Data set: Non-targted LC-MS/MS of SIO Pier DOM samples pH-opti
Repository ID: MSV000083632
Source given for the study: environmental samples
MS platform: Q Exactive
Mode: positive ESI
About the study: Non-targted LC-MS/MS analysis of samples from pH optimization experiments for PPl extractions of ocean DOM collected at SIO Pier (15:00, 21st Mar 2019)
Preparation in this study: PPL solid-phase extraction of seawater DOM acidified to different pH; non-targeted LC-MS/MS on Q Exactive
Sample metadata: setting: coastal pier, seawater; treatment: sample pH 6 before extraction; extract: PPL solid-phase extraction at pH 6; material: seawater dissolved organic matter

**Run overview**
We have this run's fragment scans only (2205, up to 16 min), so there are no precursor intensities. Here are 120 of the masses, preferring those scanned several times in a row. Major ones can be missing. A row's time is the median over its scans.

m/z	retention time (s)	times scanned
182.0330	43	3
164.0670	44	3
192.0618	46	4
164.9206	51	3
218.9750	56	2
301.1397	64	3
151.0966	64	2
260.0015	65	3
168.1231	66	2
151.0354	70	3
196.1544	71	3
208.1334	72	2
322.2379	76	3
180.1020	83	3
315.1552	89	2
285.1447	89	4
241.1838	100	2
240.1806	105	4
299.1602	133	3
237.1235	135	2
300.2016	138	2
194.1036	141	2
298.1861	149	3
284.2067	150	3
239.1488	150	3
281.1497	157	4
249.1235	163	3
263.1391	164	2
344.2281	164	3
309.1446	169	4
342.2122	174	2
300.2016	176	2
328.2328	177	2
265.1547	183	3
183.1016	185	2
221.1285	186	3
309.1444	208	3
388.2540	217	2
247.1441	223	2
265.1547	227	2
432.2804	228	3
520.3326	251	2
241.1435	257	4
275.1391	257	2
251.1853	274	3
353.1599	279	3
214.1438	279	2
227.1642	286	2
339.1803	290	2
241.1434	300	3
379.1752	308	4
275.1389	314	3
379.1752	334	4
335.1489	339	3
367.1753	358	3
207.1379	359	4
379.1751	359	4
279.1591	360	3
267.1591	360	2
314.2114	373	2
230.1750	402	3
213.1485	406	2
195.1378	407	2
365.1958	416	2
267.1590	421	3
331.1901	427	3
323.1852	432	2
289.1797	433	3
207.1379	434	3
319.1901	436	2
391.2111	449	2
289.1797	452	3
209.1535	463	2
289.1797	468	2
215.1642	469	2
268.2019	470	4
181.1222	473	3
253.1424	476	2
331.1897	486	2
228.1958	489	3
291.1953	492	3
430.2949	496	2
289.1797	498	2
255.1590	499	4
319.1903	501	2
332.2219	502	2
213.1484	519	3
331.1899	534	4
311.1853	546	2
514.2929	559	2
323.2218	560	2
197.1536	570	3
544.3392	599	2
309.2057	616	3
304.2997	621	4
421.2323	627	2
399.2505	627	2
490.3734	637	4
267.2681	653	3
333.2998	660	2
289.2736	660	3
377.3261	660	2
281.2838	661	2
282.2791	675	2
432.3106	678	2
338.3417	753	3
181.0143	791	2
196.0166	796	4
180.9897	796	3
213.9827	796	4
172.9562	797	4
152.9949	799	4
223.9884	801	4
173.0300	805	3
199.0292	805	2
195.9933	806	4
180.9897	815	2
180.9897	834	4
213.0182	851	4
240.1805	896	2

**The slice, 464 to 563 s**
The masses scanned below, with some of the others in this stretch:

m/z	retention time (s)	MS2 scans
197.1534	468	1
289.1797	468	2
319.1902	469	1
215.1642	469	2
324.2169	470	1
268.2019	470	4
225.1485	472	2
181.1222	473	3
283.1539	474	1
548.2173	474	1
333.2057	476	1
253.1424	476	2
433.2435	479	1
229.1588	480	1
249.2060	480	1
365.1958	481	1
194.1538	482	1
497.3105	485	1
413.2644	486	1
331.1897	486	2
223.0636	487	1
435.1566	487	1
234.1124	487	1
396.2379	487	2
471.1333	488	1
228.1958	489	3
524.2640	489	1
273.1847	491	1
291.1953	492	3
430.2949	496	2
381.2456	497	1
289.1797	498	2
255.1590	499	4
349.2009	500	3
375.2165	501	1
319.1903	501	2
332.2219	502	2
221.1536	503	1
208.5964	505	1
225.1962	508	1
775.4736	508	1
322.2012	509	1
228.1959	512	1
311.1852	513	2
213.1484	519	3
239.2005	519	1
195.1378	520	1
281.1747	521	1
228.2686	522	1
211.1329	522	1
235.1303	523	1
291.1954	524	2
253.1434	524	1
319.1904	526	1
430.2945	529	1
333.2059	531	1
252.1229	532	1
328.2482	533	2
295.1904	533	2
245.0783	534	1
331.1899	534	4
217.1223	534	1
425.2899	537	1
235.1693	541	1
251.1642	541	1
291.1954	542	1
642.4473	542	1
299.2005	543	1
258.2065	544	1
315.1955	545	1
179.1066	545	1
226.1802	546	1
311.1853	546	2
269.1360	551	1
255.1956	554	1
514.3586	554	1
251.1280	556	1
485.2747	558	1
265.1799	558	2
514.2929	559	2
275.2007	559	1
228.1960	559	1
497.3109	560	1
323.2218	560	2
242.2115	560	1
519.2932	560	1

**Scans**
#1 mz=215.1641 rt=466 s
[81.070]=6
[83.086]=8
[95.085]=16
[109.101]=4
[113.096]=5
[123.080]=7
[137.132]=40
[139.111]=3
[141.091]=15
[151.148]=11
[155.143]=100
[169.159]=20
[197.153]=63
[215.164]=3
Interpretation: Likely formula C12H22O3 ([M+H]+, ion C12H23O3+).
Peak formulas, by exact mass: 215.164 C12H23O3+ precursor; 197.153 C12H21O2+ (H2O lost); 169.159 C11H21O+ (CH2O2 lost); 155.143 C10H19O+ (C2H4O2 lost); 151.148 C11H19+ (CH2O2 + H2O lost); 141.091 C8H13O2+ (C4H10O lost); 137.132 C10H17+ (C2H6O3 lost); 113.096 C7H13O+ (C5H10O2 lost); 109.101 C8H13+ (C4H10O3 lost); 95.085 C7H11+ (C5H12O3 lost); 83.086 C6H11+ (C6H12O3 lost); 81.070 C6H9+ (C6H14O3 lost)

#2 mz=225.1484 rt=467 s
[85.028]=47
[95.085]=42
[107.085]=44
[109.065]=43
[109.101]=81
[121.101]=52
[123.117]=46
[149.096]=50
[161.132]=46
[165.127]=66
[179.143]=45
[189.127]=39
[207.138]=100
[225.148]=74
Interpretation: Likely formula C13H20O3 ([M+H]+, ion C13H21O3+).
Peak formulas, by exact mass: 225.148 C13H21O3+ precursor; 207.138 C13H19O2+ (H2O lost); 189.127 C13H17O+ (2 H2O lost); 179.143 C12H19O+ (CH2O2 lost); 165.127 C11H17O+ (C2H4O2 lost); 161.132 C12H17+ (CH2O2 + H2O lost); 149.096 C10H13O+ (C3H8O2 lost); 123.117 C9H15+ (C4H6O3 lost); 121.101 C9H13+ (C4H8O3 lost); 109.101 C8H13+ (C5H8O3 lost); 109.065 C7H9O+ (C6H12O2 lost); 107.085 C8H11+ (C5H10O3 lost); 95.085 C7H11+ (C6H10O3 lost); 85.028 C4H5O2+ (C9H16O lost)

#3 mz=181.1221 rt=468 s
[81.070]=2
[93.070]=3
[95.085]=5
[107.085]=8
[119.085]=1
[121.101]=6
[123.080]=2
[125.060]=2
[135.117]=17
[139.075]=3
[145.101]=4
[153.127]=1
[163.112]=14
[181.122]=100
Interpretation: Neutral formula C11H16O2 ([M+H]+); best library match Dihydroactinidiolide, SMILES CC1(C)CCCC2(C)OC(=O)C=C12. Compound class: Organoheterocyclic compounds / Benzofurans.
Peak formulas, by exact mass: 181.122 C11H17O2+ precursor; 163.112 C11H15O+ (H2O lost); 153.127 C10H17O+ (CO lost); 145.101 C11H13+ (2 H2O lost); 139.075 C8H11O2+ (C3H6 lost); 135.117 C10H15+ (CH2O2 lost); 125.060 C7H9O2+ (C4H8 lost); 123.080 C8H11O+ (C3H6O lost); 121.101 C9H13+ (C2H4O2 lost); 119.085 C9H11+ (C2H6O2 lost); 107.085 C8H11+ (C3H6O2 lost); 95.085 C7H11+ (C4H6O2 lost); 93.070 C7H9+ (C4H8O2 lost); 81.070 C6H9+ (C5H8O2 lost)

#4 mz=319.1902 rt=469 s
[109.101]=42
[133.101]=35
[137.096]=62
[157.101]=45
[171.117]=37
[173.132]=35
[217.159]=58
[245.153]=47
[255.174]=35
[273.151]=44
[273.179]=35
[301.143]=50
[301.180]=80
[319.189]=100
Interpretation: The ion is C19H27O4+.
Peak formulas, by exact mass: 319.189 C19H27O4+ precursor; 301.180 C19H25O3+ (H2O lost); 255.174 C18H23O+ (CH2O2 + H2O lost); 245.153 C16H21O2+ (C3H6O2 lost); 217.159 C15H21O+ (C4H6O3 lost); 173.132 C13H17+ (C6H10O4 lost); 171.117 C13H15+ (C6H12O4 lost); 157.101 C12H13+ (C7H14O4 lost); 137.096 C9H13O+ (C10H14O3 lost); 133.101 C10H13+ (C9H14O4 lost); 109.101 C8H13+

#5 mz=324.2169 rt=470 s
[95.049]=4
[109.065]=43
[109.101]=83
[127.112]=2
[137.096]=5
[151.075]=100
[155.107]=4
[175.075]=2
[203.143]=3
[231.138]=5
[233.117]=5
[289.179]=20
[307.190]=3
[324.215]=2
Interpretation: The ion is C18H30NO4+.
Peak formulas, by exact mass: 324.215 C18H30NO4+ precursor; 289.179 C18H25O3+ (H2O + NH3 lost); 231.138 C15H19O2+; 155.107 C9H15O2+ (C9H15NO2 lost); 151.075 C9H11O2+ (C9H19NO2 lost); 137.096 C9H13O+ (C9H17NO3 lost); 109.101 C8H13+; 109.065 C7H9O+

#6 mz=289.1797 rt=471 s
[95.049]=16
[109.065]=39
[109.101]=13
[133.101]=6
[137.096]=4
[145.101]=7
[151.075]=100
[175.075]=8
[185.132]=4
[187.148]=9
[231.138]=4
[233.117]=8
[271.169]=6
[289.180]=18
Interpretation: The ion is C18H25O3+.
Peak formulas, by exact mass: 289.180 C18H25O3+ precursor; 271.169 C18H23O2+ (H2O lost); 233.117 C14H17O3+ (C4H8 lost); 231.138 C15H19O2+ (C3H6O lost); 187.148 C14H19+ (C4H6O3 lost); 175.075 C11H11O2+ (C7H14O lost); 151.075 C9H11O2+ (C9H14O lost); 145.101 C11H13+ (C7H12O3 lost); 137.096 C9H13O+ (C9H12O2 lost); 133.101 C10H13+ (C8H12O3 lost); 109.101 C8H13+ (C10H12O3 lost); 109.065 C7H9O+ (C11H16O2 lost); 95.049 C6H7O+ (C12H18O2 lost)

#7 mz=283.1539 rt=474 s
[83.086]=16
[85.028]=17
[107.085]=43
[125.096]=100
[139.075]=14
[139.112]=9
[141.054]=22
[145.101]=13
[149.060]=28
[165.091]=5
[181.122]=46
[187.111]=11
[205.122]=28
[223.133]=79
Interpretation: The ion is C15H23O5+.
Peak formulas, by exact mass: 223.133 C13H19O3+ (C2H4O2 lost); 205.122 C13H17O2+ (C2H6O3 lost); 187.111 C13H15O+; 181.122 C11H17O2+ (C4H6O3 lost); 165.091 C10H13O2+ (C5H10O3 lost); 149.060 C9H9O2+ (C6H14O3 lost); 145.101 C11H13+ (C4H10O5 lost); 141.054 C7H9O3+ (C8H14O2 lost); 139.112 C9H15O+ (C6H8O4 lost); 139.075 C8H11O2+ (C7H12O3 lost); 125.096 C8H13O+ (C7H10O4 lost); 107.085 C8H11+ (C7H12O5 lost); 85.028 C4H5O2+ (C11H18O3 lost); 83.086 C6H11+

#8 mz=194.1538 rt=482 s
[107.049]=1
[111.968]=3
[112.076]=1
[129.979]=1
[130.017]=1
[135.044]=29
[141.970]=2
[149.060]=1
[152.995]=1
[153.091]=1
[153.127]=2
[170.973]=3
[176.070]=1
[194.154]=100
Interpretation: Ion formula probably C12H20NO+.

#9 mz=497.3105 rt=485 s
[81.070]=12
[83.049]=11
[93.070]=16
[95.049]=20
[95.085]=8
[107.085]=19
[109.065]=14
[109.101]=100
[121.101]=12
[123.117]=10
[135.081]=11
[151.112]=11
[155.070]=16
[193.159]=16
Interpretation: Likely formula C27H44O8 ([M+H]+, ion C27H45O8+).
Peak formulas, by exact mass: 193.159 C13H21O+; 155.070 C8H11O3+; 151.112 C10H15O+; 135.081 C9H11O+; 123.117 C9H15+; 121.101 C9H13+; 109.101 C8H13+; 109.065 C7H9O+; 107.085 C8H11+; 95.085 C7H11+; 95.049 C6H7O+; 93.070 C7H9+; 83.049 C5H7O+; 81.070 C6H9+

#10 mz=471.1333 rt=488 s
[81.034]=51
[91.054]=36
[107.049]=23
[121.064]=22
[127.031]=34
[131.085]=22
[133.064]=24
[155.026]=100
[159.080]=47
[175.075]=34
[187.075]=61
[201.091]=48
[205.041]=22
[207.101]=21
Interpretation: Formula candidates: C21H29O8P2+, score 0.84. Top candidate: [M+H]+ of C21H28O8P2. Under C21H29O8P2+: fragments: 207.101 C12H15O3+, 201.091 C13H13O2+, 187.075 C12H11O2+, 175.075 C11H11O2+, 159.080 C11H11O+, 133.064 C9H9O+, 131.085 C10H11+, 121.064 C8H9O+, 107.049 C7H7O+, 91.054 C7H7+, 81.034 C5H5O+.

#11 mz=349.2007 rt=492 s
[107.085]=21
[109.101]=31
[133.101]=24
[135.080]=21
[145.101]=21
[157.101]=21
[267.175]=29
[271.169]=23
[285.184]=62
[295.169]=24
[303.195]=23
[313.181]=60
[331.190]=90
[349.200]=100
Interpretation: Likely formula C20H28O5 ([M+H]+, ion C20H29O5+).
Peak formulas, by exact mass: 349.200 C20H29O5+ precursor; 331.190 C20H27O4+ (H2O lost); 303.195 C19H27O3+ (CH2O2 lost); 295.169 C20H23O2+ (3 H2O lost); 285.184 C19H25O2+ (CH2O2 + H2O lost); 271.169 C18H23O2+ (C2H6O3 lost); 267.175 C19H23O+; 157.101 C12H13+ (C8H16O5 lost); 145.101 C11H13+; 135.080 C9H11O+; 133.101 C10H13+; 109.101 C8H13+; 107.085 C8H11+

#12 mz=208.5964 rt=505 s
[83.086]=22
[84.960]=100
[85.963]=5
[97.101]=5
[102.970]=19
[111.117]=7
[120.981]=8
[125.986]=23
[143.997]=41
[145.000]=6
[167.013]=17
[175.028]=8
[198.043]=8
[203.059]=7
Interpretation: Unknown.

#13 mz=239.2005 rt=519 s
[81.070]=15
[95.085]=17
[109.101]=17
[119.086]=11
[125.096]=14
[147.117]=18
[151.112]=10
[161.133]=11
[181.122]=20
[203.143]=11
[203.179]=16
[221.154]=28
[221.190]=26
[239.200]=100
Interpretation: Likely formula C15H26O2 ([M+H]+, ion C15H27O2+). Class: Prenol lipids.
Peak formulas, by exact mass: 239.200 C15H27O2+ precursor; 221.190 C15H25O+ (H2O lost); 203.179 C15H23+ (2 H2O lost); 181.122 C11H17O2+ (C4H10 lost); 161.133 C12H17+; 151.112 C10H15O+ (C5H12O lost); 125.096 C8H13O+ (C7H14O lost); 119.086 C9H11+; 109.101 C8H13+ (C7H14O2 lost); 95.085 C7H11+ (C8H16O2 lost); 81.070 C6H9+ (C9H18O2 lost)

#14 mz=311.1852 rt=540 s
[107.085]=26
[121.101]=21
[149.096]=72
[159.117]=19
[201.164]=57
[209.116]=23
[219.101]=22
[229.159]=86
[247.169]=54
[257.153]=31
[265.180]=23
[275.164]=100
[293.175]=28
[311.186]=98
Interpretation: Likely formula C17H26O5 ([M+H]+, ion C17H27O5+).
Peak formulas, by exact mass: 311.186 C17H27O5+ precursor; 293.175 C17H25O4+ (H2O lost); 275.164 C17H23O3+ (2 H2O lost); 265.180 C16H25O3+ (CH2O2 lost); 257.153 C17H21O2+ (3 H2O lost); 247.169 C16H23O2+ (CH2O2 + H2O lost); 229.159 C16H21O+; 209.116 C12H17O3+ (C5H10O2 lost); 201.164 C15H21+ (C2H6O5 lost); 159.117 C12H15+ (C5H12O5 lost); 149.096 C10H13O+ (C7H14O4 lost); 121.101 C9H13+ (C8H14O5 lost); 107.085 C8H11+

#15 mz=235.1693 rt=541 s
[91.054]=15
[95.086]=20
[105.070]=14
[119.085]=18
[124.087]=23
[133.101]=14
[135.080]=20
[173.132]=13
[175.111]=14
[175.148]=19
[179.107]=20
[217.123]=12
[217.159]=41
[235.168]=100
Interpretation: The ion is C15H23O2+.
Peak formulas, by exact mass: 235.168 C15H23O2+ precursor; 217.159 C15H21O+ (H2O lost); 179.107 C11H15O2+ (C4H8 lost); 175.148 C13H19+ (C2H4O2 lost); 175.111 C12H15O+ (C3H8O lost); 173.132 C13H17+ (C2H6O2 lost); 135.080 C9H11O+ (C6H12O lost); 133.101 C10H13+ (C5H10O2 lost); 119.085 C9H11+ (C6H12O2 lost); 105.070 C8H9+ (C7H14O2 lost); 95.086 C7H11+ (C8H12O2 lost); 91.054 C7H7+ (C8H16O2 lost)

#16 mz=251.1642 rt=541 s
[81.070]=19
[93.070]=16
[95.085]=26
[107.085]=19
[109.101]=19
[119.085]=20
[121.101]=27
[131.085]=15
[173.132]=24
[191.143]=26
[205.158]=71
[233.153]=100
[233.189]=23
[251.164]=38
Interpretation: Likely formula C15H22O3 ([M+H]+, ion C15H23O3+).
Peak formulas, by exact mass: 251.164 C15H23O3+ precursor; 233.153 C15H21O2+ (H2O lost); 205.158 C14H21O+ (CH2O2 lost); 191.143 C13H19O+ (C2H4O2 lost); 173.132 C13H17+ (C2H6O3 lost); 131.085 C10H11+ (C5H12O3 lost); 121.101 C9H13+ (C6H10O3 lost); 119.085 C9H11+ (C6H12O3 lost); 109.101 C8H13+ (C7H10O3 lost); 107.085 C8H11+ (C7H12O3 lost); 95.085 C7H11+ (C8H12O3 lost); 93.070 C7H9+ (C8H14O3 lost); 81.070 C6H9+ (C9H14O3 lost)

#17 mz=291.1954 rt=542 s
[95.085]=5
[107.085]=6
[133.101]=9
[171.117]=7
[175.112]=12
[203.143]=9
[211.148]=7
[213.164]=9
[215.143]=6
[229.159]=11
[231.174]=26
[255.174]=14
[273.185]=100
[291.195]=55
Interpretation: Likely formula C18H26O3 ([M+H]+, ion C18H27O3+).
Peak formulas, by exact mass: 291.195 C18H27O3+ precursor; 273.185 C18H25O2+ (H2O lost); 255.174 C18H23O+ (2 H2O lost); 231.174 C16H23O+ (C2H4O2 lost); 229.159 C16H21O+ (C2H6O2 lost); 215.143 C15H19O+ (C3H8O2 lost); 213.164 C16H21+ (C2H6O3 lost); 211.148 C16H19+; 203.143 C14H19O+ (C4H8O2 lost); 175.112 C12H15O+ (C6H12O2 lost); 171.117 C13H15+ (C5H12O3 lost); 133.101 C10H13+ (C8H14O3 lost); 107.085 C8H11+ (C10H16O3 lost); 95.085 C7H11+ (C11H16O3 lost)

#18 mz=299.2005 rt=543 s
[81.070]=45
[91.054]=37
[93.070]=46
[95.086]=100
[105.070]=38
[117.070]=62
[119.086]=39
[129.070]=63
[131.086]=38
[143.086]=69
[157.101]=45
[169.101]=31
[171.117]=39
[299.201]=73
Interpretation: The ion is C20H27O2+.
Peak formulas, by exact mass: 299.201 C20H27O2+ precursor; 171.117 C13H15+ (C7H12O2 lost); 169.101 C13H13+ (C7H14O2 lost); 157.101 C12H13+ (C8H14O2 lost); 143.086 C11H11+ (C9H16O2 lost); 131.086 C10H11+ (C10H16O2 lost); 129.070 C10H9+ (C10H18O2 lost); 119.086 C9H11+ (C11H16O2 lost); 117.070 C9H9+ (C11H18O2 lost); 105.070 C8H9+ (C12H18O2 lost); 95.086 C7H11+; 93.070 C7H9+; 91.054 C7H7+; 81.070 C6H9+

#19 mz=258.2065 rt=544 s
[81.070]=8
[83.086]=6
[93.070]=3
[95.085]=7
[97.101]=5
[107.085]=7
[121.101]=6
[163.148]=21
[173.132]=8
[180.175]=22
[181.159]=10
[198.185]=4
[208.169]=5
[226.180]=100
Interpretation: The ion is C14H28NO3+. Class: Fatty Acyls.
Peak formulas, by exact mass: 226.180 C13H24NO2+ (CH4O lost); 208.169 C13H22NO+; 198.185 C12H24NO+ (C2H4O2 lost); 181.159 C12H21O+ (C2H7NO2 lost); 180.175 C12H22N+ (C2H6O3 lost); 173.132 C13H17+; 163.148 C12H19+; 121.101 C9H13+; 107.085 C8H11+; 97.101 C7H13+ (C7H15NO3 lost); 95.085 C7H11+ (C7H17NO3 lost); 83.086 C6H11+ (C8H17NO3 lost); 81.070 C6H9+ (C8H19NO3 lost)

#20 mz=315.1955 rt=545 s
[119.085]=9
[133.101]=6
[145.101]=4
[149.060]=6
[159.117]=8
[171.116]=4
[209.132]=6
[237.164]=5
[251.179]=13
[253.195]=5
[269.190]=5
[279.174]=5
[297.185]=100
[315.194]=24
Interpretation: The ion is C20H27O3+.
Peak formulas, by exact mass: 315.194 C20H27O3+ precursor; 297.185 C20H25O2+ (H2O lost); 279.174 C20H23O+ (2 H2O lost); 269.190 C19H25O+ (CH2O2 lost); 253.195 C19H25+ (CH2O3 lost); 251.179 C19H23+ (CH2O2 + H2O lost); 237.164 C18H21+ (C2H6O3 lost); 209.132 C16H17+ (C4H10O3 lost); 159.117 C12H15+ (C8H12O3 lost); 149.060 C9H9O2+ (C11H18O lost); 133.101 C10H13+ (C10H14O3 lost); 119.085 C9H11+ (C11H16O3 lost)

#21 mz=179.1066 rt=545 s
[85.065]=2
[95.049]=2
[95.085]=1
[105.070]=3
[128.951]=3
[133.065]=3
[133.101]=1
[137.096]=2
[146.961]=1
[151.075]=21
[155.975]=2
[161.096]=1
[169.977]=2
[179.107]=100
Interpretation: Likely formula C11H14O2 ([M+H]+, ion C11H15O2+).
Peak formulas, by exact mass: 179.107 C11H15O2+ precursor; 161.096 C11H13O+ (H2O lost); 151.075 C9H11O2+ (C2H4 lost); 137.096 C9H13O+ (C2H2O lost); 133.101 C10H13+ (CH2O2 lost); 133.065 C9H9O+ (C2H6O lost); 105.070 C8H9+ (C3H6O2 lost); 95.085 C7H11+ (C4H4O2 lost); 95.049 C6H7O+ (C5H8O lost); 85.065 C5H9O+ (C6H6O lost)

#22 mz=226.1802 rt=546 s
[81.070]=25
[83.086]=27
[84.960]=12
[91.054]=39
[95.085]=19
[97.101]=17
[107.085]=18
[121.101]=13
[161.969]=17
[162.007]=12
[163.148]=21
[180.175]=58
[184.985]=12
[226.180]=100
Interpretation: The ion is C13H24NO2+.
Peak formulas, by exact mass: 226.180 C13H24NO2+ precursor; 180.175 C12H22N+ (CH2O2 lost); 163.148 C12H19+ (CH5NO2 lost); 121.101 C9H13+ (C4H11NO2 lost); 107.085 C8H11+ (C5H13NO2 lost); 97.101 C7H13+ (C6H11NO2 lost); 95.085 C7H11+ (C6H13NO2 lost); 91.054 C7H7+; 83.086 C6H11+ (C7H13NO2 lost); 81.070 C6H9+ (C7H15NO2 lost)
Ranked candidates: 0.07 13-amino-13-oxotridecanoic acid, NC(=O)CCCCCCCCCCCC(=O)O as [M+H-H2O]+ (in silico); 0.04 12-cyanododecanoic acid, N#CCCCCCCCCCCCC(=O)O as [M+H]+; 0.89 other

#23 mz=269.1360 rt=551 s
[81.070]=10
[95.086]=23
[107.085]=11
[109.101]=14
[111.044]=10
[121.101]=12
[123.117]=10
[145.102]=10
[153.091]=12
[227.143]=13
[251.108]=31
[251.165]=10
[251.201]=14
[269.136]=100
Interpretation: Ion formula probably C12H22NaO5+. This spectrum alone may not be enough to confirm it.
Peak formulas, by exact mass: 269.136 C12H22NaO5+ precursor; 153.091 C9H13O2+; 145.102 C11H13+; 123.117 C9H15+ (C3H7NaO5 lost); 121.101 C9H13+; 111.044 C6H7O2+; 109.101 C8H13+ (C4H9NaO5 lost); 107.085 C8H11+; 95.086 C7H11+ (C5H11NaO5 lost); 81.070 C6H9+ (C6H13NaO5 lost)

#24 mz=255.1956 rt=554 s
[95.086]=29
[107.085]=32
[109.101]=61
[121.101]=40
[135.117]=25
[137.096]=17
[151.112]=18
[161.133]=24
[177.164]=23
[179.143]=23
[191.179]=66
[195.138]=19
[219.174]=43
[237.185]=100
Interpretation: The ion is C15H27O3+.
Peak formulas, by exact mass: 237.185 C15H25O2+ (H2O lost); 219.174 C15H23O+ (2 H2O lost); 195.138 C12H19O2+ (C3H8O lost); 191.179 C14H23+ (CH2O2 + H2O lost); 179.143 C12H19O+ (C3H8O2 lost); 177.164 C13H21+ (C2H6O3 lost); 161.133 C12H17+; 151.112 C10H15O+ (C5H12O2 lost); 137.096 C9H13O+ (C6H14O2 lost); 135.117 C10H15+ (C5H12O3 lost); 121.101 C9H13+ (C6H14O3 lost); 109.101 C8H13+ (C7H14O3 lost); 107.085 C8H11+ (C7H16O3 lost); 95.086 C7H11+ (C8H16O3 lost)

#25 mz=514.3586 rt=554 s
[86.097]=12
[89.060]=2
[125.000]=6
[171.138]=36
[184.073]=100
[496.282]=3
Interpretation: By mass alone: 171.138 C10H19O2+, 86.097 C5H12N+.

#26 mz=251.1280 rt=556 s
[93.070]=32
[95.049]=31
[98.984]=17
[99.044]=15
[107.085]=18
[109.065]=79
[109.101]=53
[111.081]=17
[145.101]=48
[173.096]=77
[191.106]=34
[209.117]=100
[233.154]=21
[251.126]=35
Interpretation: The ion is C14H19O4+.
Peak formulas, by exact mass: 251.126 C14H19O4+ precursor; 209.117 C12H17O3+ (C2H2O lost); 191.106 C12H15O2+ (C2H4O2 lost); 173.096 C12H13O+ (C2H6O3 lost); 145.101 C11H13+ (C3H6O4 lost); 111.081 C7H11O+ (C7H8O3 lost); 109.101 C8H13+ (C6H6O4 lost); 109.065 C7H9O+ (C7H10O3 lost); 107.085 C8H11+ (C6H8O4 lost); 99.044 C5H7O2+ (C9H12O2 lost); 95.049 C6H7O+ (C8H12O3 lost); 93.070 C7H9+ (C7H10O4 lost)

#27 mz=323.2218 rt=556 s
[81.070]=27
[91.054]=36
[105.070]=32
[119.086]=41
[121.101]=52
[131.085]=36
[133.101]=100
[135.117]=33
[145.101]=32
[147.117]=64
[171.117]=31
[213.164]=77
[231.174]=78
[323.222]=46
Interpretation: The ion is C19H31O4+.
Peak formulas, by exact mass: 323.222 C19H31O4+ precursor; 231.174 C16H23O+ (C3H8O3 lost); 213.164 C16H21+; 171.117 C13H15+; 147.117 C11H15+ (C8H16O4 lost); 145.101 C11H13+ (C8H18O4 lost); 135.117 C10H15+ (C9H16O4 lost); 133.101 C10H13+ (C9H18O4 lost); 131.085 C10H11+ (C9H20O4 lost); 121.101 C9H13+; 119.086 C9H11+; 105.070 C8H9+; 91.054 C7H7+; 81.070 C6H9+

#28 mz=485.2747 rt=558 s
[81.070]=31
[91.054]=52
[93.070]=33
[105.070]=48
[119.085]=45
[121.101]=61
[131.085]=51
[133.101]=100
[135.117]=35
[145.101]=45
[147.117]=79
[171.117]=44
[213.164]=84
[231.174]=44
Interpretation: A weak lead: MGMG 16:4, C25H40O9, [M+H]+.
Peak formulas, by exact mass: 231.174 C16H23O+; 213.164 C16H21+; 171.117 C13H15+; 147.117 C11H15+; 145.101 C11H13+; 135.117 C10H15+; 133.101 C10H13+; 131.085 C10H11+; 121.101 C9H13+; 119.085 C9H11+; 105.070 C8H9+; 93.070 C7H9+; 91.054 C7H7+; 81.070 C6H9+

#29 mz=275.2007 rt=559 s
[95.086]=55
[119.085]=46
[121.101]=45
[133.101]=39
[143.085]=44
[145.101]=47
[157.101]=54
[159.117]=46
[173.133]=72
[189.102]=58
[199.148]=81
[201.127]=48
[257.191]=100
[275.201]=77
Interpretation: Likely formula C18H26O2 ([M+H]+, ion C18H27O2+).
Peak formulas, by exact mass: 275.201 C18H27O2+ precursor; 201.127 C14H17O+ (C4H10O lost); 199.148 C15H19+ (C3H8O2 lost); 173.133 C13H17+ (C5H10O2 lost); 159.117 C12H15+ (C6H12O2 lost); 157.101 C12H13+ (C6H14O2 lost); 145.101 C11H13+ (C7H14O2 lost); 143.085 C11H11+ (C7H16O2 lost); 133.101 C10H13+ (C8H14O2 lost); 121.101 C9H13+ (C9H14O2 lost); 119.085 C9H11+ (C9H16O2 lost); 95.086 C7H11+ (C11H16O2 lost)
Ranked candidates for C18H26O2 [M+H]+: 0.41 Nandrolone, CC12CCC3C4CCC(=O)C=C4CCC3C1CCC2O; 0.59 other

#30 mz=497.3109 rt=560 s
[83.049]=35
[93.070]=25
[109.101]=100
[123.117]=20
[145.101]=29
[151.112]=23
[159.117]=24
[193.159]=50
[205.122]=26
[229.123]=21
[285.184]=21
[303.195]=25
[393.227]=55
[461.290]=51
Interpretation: The ion is C27H45O8+.
Peak formulas, by exact mass: 461.290 C27H41O6+ (2 H2O lost); 393.227 C22H33O6+ (C5H12O2 lost); 303.195 C19H27O3+ (C8H18O5 lost); 229.123 C15H17O2+; 205.122 C13H17O2+; 193.159 C13H21O+; 159.117 C12H15+; 151.112 C10H15O+; 145.101 C11H13+; 123.117 C9H15+; 109.101 C8H13+; 93.070 C7H9+; 83.049 C5H7O+

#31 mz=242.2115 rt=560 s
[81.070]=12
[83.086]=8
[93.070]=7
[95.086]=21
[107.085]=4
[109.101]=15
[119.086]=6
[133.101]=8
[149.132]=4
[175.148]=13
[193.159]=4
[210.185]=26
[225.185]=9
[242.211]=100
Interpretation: The ion is C14H28NO2+.
Peak formulas, by exact mass: 242.211 C14H28NO2+ precursor; 225.185 C14H25O2+ (NH3 lost); 210.185 C13H24NO+ (CH4O lost); 193.159 C13H21O+; 175.148 C13H19+; 149.132 C11H17+; 133.101 C10H13+; 119.086 C9H11+; 109.101 C8H13+ (C6H15NO2 lost); 107.085 C8H11+; 95.086 C7H11+ (C7H17NO2 lost); 93.070 C7H9+; 83.086 C6H11+ (C8H17NO2 lost); 81.070 C6H9+ (C8H19NO2 lost)

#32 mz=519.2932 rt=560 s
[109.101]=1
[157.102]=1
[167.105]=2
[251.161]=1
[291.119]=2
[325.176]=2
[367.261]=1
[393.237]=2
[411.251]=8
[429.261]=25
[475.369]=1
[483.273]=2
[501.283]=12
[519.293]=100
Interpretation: Likely formula C27H44O8 ([M+Na]+, ion C27H44NaO8+).
Peak formulas, by exact mass: 519.293 C27H44NaO8+ precursor; 501.283 C27H42NaO7+ (H2O lost); 429.261 C24H38NaO5+ (C3H6O3 lost); 411.251 C24H36NaO4+ (C3H8O4 lost); 367.261 C23H36NaO2+ (C4H8O6 lost); 291.119 C14H20NaO5+; 251.161 C13H24NaO3+; 167.105 C8H16NaO2+; 157.102 C12H13+; 109.101 C8H13+

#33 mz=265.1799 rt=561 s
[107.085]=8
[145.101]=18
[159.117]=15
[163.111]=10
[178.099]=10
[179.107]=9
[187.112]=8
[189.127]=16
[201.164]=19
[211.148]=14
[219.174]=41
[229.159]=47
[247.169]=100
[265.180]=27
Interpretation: Likely formula C16H24O3 ([M+H]+, ion C16H25O3+).
Peak formulas, by exact mass: 265.180 C16H25O3+ precursor; 247.169 C16H23O2+ (H2O lost); 229.159 C16H21O+ (2 H2O lost); 219.174 C15H23O+ (CH2O2 lost); 211.148 C16H19+ (3 H2O lost); 201.164 C15H21+ (CH2O2 + H2O lost); 189.127 C13H17O+ (C3H8O2 lost); 187.112 C13H15O+; 179.107 C11H15O2+ (C5H10O lost); 163.111 C11H15O+ (C5H10O2 lost); 159.117 C12H15+ (C4H10O3 lost); 145.101 C11H13+ (C5H12O3 lost); 107.085 C8H11+ (C8H14O3 lost)

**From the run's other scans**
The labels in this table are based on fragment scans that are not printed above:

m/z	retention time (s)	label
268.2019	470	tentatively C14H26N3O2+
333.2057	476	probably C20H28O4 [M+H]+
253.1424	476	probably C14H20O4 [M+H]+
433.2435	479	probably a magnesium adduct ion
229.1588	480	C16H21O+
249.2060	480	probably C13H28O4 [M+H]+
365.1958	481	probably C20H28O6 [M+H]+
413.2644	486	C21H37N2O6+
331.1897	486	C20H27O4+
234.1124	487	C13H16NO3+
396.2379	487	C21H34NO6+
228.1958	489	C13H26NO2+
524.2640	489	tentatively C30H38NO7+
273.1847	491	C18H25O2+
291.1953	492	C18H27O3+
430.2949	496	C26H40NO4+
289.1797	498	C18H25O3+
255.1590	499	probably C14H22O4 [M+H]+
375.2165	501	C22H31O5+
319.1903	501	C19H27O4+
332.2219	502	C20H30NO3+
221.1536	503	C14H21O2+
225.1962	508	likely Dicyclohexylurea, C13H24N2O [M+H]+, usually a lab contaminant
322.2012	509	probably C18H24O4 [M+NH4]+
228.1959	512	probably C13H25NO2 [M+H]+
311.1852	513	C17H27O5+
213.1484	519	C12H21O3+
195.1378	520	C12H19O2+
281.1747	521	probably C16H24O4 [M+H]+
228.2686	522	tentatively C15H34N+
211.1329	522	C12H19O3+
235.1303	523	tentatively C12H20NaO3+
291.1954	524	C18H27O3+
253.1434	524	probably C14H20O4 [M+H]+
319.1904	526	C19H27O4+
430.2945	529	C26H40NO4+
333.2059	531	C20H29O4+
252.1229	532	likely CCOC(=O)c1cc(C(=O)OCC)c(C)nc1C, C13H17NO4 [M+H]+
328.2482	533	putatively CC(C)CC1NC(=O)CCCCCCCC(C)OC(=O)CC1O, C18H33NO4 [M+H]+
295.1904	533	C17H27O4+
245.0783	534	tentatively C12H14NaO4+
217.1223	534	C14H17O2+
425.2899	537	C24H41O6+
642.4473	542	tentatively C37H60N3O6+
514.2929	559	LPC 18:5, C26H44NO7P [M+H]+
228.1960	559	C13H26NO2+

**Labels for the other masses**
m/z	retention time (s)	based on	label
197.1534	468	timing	probably [M+H-H2O]+ of the molecule that gives 215.1642 (C12H22O3)
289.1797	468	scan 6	C18H25O3+
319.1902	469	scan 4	C19H27O4+
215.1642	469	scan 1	probably C12H22O3 [M+H]+
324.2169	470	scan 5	C18H30NO4+
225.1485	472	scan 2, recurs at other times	probably C13H20O3 [M+H]+ (perhaps background, or a peak's tail)
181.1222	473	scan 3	putatively Dihydroactinidiolide, C11H16O2 [M+H]+
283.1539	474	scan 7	C15H23O5+
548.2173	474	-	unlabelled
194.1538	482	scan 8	tentatively C12H20NO+
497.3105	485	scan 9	probably C27H44O8 [M+H]+
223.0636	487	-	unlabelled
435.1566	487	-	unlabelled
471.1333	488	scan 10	unlabelled
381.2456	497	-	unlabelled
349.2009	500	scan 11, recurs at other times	probably C20H28O5 [M+H]+ (perhaps background, or a peak's tail)
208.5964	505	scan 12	unlabelled
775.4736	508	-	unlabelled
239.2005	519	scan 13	probably C15H26O2 [M+H]+
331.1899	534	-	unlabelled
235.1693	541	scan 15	C15H23O2+
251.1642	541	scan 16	probably C15H22O3 [M+H]+
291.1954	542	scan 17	probably C18H26O3 [M+H]+
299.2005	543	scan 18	C20H27O2+
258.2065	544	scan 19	C14H28NO3+
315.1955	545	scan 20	C20H27O3+
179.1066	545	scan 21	probably C11H14O2 [M+H]+
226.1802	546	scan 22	C13H24NO2+
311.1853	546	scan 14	probably C17H26O5 [M+H]+
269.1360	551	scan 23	tentatively C12H22NaO5+
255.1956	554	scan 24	C15H27O3+
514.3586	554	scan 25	unlabelled
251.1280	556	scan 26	C14H19O4+
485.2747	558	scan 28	tentatively MGMG 16:4, C25H40O9 [M+H]+
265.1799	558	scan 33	probably C16H24O3 [M+H]+
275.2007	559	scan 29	probably C18H26O2 [M+H]+
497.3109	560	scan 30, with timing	probably [M+H]+ of the molecule that gives 519.2932 (C27H44O8)
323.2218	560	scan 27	C19H31O4+
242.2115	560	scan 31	C14H28NO2+
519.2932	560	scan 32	probably C27H44O8 [M+Na]+

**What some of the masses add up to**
- At 469 s, 2 masses probably come from one molecule, C12H22O3: 215.1642 [M+H]+ and 197.1534 [M+H-H2O]+.
- At 560 s, 2 masses probably come from one molecule, C27H44O8: 519.2932 [M+Na]+ and 497.3109 [M+H]+.